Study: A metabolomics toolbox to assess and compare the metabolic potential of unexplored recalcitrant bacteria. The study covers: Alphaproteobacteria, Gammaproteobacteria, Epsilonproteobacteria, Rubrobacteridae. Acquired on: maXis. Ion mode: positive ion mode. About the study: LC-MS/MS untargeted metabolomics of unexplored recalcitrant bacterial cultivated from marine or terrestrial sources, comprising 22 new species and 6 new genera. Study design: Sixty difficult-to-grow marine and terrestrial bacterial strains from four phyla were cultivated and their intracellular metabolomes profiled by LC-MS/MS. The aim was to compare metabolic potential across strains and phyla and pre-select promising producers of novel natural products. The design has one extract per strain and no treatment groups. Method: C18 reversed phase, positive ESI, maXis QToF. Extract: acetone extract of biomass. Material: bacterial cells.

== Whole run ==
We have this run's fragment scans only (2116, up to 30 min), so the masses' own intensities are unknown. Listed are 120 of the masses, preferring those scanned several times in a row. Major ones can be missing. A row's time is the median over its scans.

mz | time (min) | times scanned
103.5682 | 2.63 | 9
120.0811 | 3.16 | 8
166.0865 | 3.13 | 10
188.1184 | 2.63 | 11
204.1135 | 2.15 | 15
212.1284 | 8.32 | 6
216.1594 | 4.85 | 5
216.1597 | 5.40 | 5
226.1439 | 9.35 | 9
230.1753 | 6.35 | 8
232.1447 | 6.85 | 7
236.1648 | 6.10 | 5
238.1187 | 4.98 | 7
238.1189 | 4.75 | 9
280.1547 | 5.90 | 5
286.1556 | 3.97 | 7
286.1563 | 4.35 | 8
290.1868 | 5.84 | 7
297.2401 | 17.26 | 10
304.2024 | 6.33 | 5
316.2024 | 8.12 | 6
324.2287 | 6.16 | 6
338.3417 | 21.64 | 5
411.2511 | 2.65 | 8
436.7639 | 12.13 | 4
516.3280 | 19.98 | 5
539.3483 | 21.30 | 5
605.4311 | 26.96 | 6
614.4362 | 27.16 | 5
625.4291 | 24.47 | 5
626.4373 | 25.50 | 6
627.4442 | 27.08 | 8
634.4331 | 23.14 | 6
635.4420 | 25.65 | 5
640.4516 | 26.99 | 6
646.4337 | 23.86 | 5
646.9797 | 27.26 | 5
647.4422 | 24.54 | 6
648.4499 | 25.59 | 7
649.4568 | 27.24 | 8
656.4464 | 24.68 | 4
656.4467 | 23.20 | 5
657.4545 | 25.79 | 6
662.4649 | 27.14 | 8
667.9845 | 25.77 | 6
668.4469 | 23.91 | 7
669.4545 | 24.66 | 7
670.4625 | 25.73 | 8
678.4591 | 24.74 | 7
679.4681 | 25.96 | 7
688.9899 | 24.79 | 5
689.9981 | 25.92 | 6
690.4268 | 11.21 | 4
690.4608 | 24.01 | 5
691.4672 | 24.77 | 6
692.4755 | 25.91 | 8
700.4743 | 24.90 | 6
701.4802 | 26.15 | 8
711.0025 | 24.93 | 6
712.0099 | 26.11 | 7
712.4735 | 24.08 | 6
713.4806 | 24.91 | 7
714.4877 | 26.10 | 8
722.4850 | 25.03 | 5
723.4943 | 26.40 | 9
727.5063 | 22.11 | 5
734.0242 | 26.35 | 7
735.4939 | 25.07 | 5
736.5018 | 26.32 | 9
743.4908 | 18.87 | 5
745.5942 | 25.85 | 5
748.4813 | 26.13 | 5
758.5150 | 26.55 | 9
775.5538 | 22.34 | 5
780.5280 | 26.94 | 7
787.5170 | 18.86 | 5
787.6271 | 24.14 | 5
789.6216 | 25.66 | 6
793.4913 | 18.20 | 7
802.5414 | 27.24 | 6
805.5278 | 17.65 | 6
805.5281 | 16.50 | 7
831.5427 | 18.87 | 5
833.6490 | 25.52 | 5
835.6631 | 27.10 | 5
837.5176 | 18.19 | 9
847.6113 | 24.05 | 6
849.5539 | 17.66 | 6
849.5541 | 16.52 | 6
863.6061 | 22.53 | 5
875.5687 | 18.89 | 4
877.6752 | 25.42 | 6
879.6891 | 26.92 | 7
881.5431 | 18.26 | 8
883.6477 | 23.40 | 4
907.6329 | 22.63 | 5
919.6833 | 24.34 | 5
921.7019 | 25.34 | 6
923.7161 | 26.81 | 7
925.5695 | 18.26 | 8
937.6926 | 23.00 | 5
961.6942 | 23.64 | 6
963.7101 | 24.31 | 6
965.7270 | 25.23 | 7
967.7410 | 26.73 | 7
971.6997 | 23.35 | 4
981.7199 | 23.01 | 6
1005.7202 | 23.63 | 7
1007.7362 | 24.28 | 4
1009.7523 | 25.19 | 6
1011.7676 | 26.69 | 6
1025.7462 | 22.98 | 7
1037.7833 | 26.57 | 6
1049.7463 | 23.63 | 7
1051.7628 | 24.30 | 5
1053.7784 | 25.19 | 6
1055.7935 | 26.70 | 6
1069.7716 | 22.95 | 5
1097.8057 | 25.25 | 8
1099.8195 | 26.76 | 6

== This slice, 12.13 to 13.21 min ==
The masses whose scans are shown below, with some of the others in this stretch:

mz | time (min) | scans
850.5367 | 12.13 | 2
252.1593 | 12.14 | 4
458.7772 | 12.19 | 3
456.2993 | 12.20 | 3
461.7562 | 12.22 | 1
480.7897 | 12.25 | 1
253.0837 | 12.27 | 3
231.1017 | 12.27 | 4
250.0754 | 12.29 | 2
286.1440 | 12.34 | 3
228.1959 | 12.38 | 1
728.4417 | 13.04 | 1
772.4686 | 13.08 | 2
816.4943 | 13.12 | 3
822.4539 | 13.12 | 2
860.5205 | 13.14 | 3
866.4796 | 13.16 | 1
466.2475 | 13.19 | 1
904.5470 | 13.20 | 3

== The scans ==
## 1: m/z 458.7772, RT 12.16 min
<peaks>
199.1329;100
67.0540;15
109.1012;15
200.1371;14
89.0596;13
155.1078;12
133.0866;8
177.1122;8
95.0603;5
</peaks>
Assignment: Low-mass fragments fit 133.0866 C6H13O3+, 109.1012 C8H13+, 95.0603 C5H7N2+, 89.0596 C4H9O2+, 67.0540 C5H7+.

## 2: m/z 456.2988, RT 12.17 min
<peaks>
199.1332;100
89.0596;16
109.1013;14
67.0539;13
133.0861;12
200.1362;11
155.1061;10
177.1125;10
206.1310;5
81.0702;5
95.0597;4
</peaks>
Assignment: Low-mass fragments fit 133.0861 C6H13O3+, 109.1013 C8H13+, 89.0596 C4H9O2+, 67.0539 C5H7+. Often a marker: 89.0596 (polyethylene glycol unit); isomers are possible. Tentative formulas, best first: C21H46NO7S+, score 0.10.

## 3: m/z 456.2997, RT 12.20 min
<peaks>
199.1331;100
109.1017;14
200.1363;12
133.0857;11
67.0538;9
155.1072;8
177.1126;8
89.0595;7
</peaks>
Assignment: Low-mass fragments fit 155.1072 C9H15O2+, 133.0857 C6H13O3+, 109.1017 C8H13+, 89.0595 C4H9O2+, 67.0538 C5H7+. Tentative formulas, best first: C21H46NO7S+, score 0.10.

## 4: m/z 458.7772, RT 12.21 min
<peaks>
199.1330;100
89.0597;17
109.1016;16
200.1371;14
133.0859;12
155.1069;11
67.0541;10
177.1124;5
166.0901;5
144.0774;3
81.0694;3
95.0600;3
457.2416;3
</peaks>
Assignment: Low-mass fragments fit 155.1069 C9H15O2+, 133.0859 C6H13O3+, 109.1016 C8H13+, 89.0597 C4H9O2+, 67.0541 C5H7+. Often a marker: 89.0597 (polyethylene glycol unit); isomers are possible.

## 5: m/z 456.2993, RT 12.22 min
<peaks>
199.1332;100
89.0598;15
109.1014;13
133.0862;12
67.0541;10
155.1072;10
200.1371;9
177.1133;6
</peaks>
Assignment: Low-mass fragments fit 155.1072 C9H15O2+, 133.0862 C6H13O3+, 109.1014 C8H13+, 89.0598 C4H9O2+, 67.0541 C5H7+.

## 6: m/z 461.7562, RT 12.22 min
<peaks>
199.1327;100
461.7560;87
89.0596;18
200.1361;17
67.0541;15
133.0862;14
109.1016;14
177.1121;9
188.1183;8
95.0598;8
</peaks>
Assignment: Low-mass fragments fit 133.0862 C6H13O3+, 109.1016 C8H13+, 95.0598 C5H7N2+, 89.0596 C4H9O2+, 67.0541 C5H7+. Often a marker: 89.0596 (polyethylene glycol unit); isomers are possible.

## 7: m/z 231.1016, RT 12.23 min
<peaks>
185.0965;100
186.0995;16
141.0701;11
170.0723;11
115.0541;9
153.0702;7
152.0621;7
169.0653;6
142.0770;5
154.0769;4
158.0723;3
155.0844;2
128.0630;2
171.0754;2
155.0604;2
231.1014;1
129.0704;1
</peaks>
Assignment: Ion formula C14H15O3+; adduct and structure open. Class: Naphthalenes.
Assigned peaks: 115.0541: C9H7+; 141.0701: C11H9+; 153.0702: C12H9+; 169.0653: C12H9O+; 170.0723: C12H10O+•; 185.0965: C13H13O+; 231.1014: C14H15O3+ (precursor)

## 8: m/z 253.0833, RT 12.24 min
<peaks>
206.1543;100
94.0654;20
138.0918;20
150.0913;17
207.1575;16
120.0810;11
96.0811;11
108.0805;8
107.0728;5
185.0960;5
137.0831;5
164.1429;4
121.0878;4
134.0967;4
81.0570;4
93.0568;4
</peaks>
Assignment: Low-mass fragments fit 150.0913 C9H12NO+, 138.0918 C8H12NO+, 120.0810 C8H10N+, 108.0805 C7H10N+, 96.0811 C6H10N+, 94.0654 C6H8N+.

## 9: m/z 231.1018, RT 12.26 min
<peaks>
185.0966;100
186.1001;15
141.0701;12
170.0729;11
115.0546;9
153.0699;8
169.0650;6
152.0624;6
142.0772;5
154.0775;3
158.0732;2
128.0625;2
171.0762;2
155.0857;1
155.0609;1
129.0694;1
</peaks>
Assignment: Ion formula C14H15O3+; adduct and structure open. Class: Naphthalenes.
Assigned peaks: 115.0546: C9H7+; 141.0701: C11H9+; 153.0699: C12H9+; 169.0650: C12H9O+; 170.0729: C12H10O+•; 185.0966: C13H13O+

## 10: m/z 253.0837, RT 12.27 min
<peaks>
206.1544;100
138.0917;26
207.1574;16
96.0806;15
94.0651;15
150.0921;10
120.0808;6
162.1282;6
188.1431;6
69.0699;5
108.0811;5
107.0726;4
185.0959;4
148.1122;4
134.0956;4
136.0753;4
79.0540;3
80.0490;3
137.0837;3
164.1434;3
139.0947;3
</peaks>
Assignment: Ion formula C14H14NaO3+; adduct and structure open. This ion alone may not settle the call. Much of the strong signal is not assigned to this ion.

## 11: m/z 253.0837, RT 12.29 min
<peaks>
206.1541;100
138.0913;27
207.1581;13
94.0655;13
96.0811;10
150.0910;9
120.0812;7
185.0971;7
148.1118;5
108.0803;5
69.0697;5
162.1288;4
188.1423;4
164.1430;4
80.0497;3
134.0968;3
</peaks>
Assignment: Ion formula C14H14NaO3+; adduct and structure open. This ion alone may not settle the call. Much of the strong signal is not assigned to this ion.

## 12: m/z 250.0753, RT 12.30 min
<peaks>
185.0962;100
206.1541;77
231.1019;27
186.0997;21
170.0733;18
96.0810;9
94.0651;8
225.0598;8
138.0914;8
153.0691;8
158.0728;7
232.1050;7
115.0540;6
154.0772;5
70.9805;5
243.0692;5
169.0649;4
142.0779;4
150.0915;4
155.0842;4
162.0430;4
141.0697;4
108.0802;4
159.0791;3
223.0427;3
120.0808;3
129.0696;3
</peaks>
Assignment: Likely calcium adduct ion: CaC11H16NO3+.

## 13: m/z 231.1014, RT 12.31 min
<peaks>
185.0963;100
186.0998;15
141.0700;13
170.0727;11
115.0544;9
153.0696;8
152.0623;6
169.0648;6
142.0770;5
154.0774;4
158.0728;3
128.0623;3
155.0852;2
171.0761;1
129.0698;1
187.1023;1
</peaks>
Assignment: Ion formula C14H15O3+; adduct and structure open. Class: Naphthalenes.
Assigned peaks: 115.0544: C9H7+; 141.0700: C11H9+; 153.0696: C12H9+; 169.0648: C12H9O+; 170.0727: C12H10O+•; 185.0963: C13H13O+

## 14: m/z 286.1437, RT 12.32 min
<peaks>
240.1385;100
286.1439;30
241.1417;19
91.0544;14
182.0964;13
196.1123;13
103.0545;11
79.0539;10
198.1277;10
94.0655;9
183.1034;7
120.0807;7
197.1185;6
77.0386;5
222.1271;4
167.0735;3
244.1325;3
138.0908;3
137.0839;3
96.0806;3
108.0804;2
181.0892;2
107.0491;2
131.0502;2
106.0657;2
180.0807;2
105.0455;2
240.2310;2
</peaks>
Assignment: C17H20NO3+; most likely C17H19NO3 as [M+H]+. No structure assigned. Class: Phenylpropanoic acids.
Assigned peaks: 77.0386: C6H5+; 79.0539: C6H7+; 91.0544: C7H7+; 94.0655: C6H8N+; 103.0545: C8H7+; 120.0807: C8H10N+; 182.0964: C13H12N+; 196.1123: C14H14N+; 198.1277: C14H16N+; 222.1271: C16H16N+; 240.1385: C16H18NO+; 286.1439: C17H20NO3+ (precursor)

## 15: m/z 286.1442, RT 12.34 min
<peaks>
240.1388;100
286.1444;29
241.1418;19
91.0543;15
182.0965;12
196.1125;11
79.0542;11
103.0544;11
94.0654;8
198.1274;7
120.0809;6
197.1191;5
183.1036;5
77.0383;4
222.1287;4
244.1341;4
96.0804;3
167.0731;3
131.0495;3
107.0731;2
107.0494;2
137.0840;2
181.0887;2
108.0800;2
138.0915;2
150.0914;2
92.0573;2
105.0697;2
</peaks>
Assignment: C17H20NO3+; most likely C17H19NO3 as [M+H]+. No structure assigned. Class: Phenylpropanoic acids.
Assigned peaks: 77.0383: C6H5+; 79.0542: C6H7+; 91.0543: C7H7+; 94.0654: C6H8N+; 103.0544: C8H7+; 120.0809: C8H10N+; 182.0965: C13H12N+; 196.1125: C14H14N+; 198.1274: C14H16N+; 240.1388: C16H18NO+; 286.1444: C17H20NO3+ (precursor)

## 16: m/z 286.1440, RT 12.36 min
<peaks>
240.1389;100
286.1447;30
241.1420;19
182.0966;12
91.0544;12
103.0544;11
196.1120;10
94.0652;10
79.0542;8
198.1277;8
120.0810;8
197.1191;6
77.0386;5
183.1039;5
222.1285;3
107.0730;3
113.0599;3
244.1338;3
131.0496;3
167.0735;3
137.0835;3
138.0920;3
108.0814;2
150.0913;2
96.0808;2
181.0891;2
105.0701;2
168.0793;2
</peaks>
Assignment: C17H20NO3+; most likely C17H19NO3 as [M+H]+. No structure assigned. Class: Phenylpropanoic acids.
Assigned peaks: 77.0386: C6H5+; 79.0542: C6H7+; 91.0544: C7H7+; 94.0652: C6H8N+; 103.0544: C8H7+; 120.0810: C8H10N+; 182.0966: C13H12N+; 196.1120: C14H14N+; 198.1277: C14H16N+; 240.1389: C16H18NO+; 286.1447: C17H20NO3+ (precursor)

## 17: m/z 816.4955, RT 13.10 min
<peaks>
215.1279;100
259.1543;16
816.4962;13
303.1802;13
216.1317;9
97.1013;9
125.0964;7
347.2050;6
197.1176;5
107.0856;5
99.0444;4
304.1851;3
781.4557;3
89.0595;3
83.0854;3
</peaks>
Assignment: Tentative composition C38H74NO17+.
Possible structures for C38H70O17 [M+NH4]+ (probability): O=C(O)CCCCCCCC(=O)OCCOCCOCCOCCOCCOCCOCCOCCOCCOCCOC(=O)CCCCCCCC(=O)O (in silico), p=0.20; something else, p=0.80
Assigned peaks: 97.1013: C7H13+; 107.0856: C8H11+; 125.0964: C8H13O+; 197.1176: C11H17O3+; 215.1279: C11H19O4+; 259.1543: C13H23O5+; 303.1802: C15H27O6+; 816.4962: C38H74NO17+ (precursor)

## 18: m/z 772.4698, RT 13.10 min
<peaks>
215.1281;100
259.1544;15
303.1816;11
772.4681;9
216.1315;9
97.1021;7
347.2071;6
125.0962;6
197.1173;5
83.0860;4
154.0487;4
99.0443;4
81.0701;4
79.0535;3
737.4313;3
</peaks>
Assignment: Tentative composition C36H70NO16+.
Possible structures for C36H66O16 [M+NH4]+ (probability): O=C(O)CCCCCCCC(=O)OCCOCCOCCOCCOCCOCCOCCOCCOCCOC(=O)CCCCCCCC(=O)O (in silico), p=0.15; something else, p=0.85
Assigned peaks: 83.0860: C6H11+; 97.1021: C7H13+; 125.0962: C8H13O+; 197.1173: C11H17O3+; 215.1281: C11H19O4+; 259.1544: C13H23O5+; 347.2071: C17H31O7+; 772.4681: C36H70NO16+ (precursor)

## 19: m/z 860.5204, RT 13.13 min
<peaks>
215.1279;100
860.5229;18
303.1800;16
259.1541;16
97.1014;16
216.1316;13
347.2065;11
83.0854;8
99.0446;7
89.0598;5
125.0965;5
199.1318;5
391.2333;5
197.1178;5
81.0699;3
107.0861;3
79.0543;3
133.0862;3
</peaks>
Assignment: C40H78NO18+; most likely C40H74O18 as [M+NH4]+. No structure assigned.
Possible structures for C40H74O18 [M+NH4]+ (probability): O=C(O)CCCCCCCC(=O)OCCOCCOCCOCCOCCOCCOCCOCCOCCOCCOCCOC(=O)CCCCCCCC(=O)O (in silico), p=0.16; something else, p=0.84
Assigned peaks: 83.0854: C6H11+; 89.0598: C4H9O2+; 97.1014: C7H13+; 99.0446: C5H7O2+; 125.0965: C8H13O+; 197.1178: C11H17O3+; 215.1279: C11H19O4+; 259.1541: C13H23O5+; 303.1800: C15H27O6+; 347.2065: C17H31O7+; 391.2333: C19H35O8+; 860.5229: C40H78NO18+ (precursor)

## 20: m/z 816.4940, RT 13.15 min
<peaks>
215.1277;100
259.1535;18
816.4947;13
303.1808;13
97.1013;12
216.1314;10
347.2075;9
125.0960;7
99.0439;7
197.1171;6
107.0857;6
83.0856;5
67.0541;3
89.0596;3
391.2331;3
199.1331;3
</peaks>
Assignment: Tentative composition C38H74NO17+.
Possible structures for C38H70O17 [M+NH4]+ (probability): O=C(O)CCCCCCCC(=O)OCCOCCOCCOCCOCCOCCOCCOCCOCCOCCOC(=O)CCCCCCCC(=O)O (in silico), p=0.20; something else, p=0.80
Assigned peaks: 83.0856: C6H11+; 97.1013: C7H13+; 99.0439: C5H7O2+; 107.0857: C8H11+; 125.0960: C8H13O+; 197.1171: C11H17O3+; 215.1277: C11H19O4+; 259.1535: C13H23O5+; 303.1808: C15H27O6+; 347.2075: C17H31O7+; 816.4947: C38H74NO17+ (precursor)

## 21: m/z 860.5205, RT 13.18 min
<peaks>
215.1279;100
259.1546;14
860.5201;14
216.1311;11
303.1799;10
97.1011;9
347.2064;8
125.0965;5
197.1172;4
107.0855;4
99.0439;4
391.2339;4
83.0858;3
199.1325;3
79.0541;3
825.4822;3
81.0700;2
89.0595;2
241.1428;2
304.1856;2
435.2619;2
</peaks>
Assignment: C40H78NO18+; most likely C40H74O18 as [M+NH4]+. No structure assigned.
Possible structures for C40H74O18 [M+NH4]+ (probability): O=C(O)CCCCCCCC(=O)OCCOCCOCCOCCOCCOCCOCCOCCOCCOCCOCCOC(=O)CCCCCCCC(=O)O (in silico), p=0.16; something else, p=0.84
Assigned peaks: 97.1011: C7H13+; 125.0965: C8H13O+; 197.1172: C11H17O3+; 215.1279: C11H19O4+; 259.1546: C13H23O5+; 303.1799: C15H27O6+; 347.2064: C17H31O7+; 860.5201: C40H78NO18+ (precursor)

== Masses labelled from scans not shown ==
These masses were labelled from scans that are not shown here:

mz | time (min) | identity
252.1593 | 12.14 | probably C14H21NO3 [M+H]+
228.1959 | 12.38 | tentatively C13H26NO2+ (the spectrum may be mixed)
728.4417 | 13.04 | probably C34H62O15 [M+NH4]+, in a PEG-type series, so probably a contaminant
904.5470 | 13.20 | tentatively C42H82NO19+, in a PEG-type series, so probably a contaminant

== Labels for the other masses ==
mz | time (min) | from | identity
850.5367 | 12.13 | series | probably a PEG-type polymer or detergent, one of a series with steps of C2H4O
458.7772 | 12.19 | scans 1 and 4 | unlabelled
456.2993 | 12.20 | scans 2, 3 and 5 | unlabelled
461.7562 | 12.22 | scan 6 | unlabelled
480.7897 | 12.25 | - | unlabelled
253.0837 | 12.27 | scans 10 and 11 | probably C14H14NaO3+ (the spectrum may be mixed)
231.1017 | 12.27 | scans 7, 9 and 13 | C14H15O3+
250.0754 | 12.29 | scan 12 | probably a calcium adduct ion
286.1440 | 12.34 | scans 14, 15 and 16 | probably C17H19NO3 [M+H]+
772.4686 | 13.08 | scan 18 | tentatively C36H70NO16+, in a PEG-type series, so probably a contaminant
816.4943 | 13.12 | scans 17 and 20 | tentatively C38H74NO17+, in a PEG-type series, so probably a contaminant
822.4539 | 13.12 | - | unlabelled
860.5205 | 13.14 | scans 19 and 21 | probably C40H74O18 [M+NH4]+, in a PEG-type series, so probably a contaminant
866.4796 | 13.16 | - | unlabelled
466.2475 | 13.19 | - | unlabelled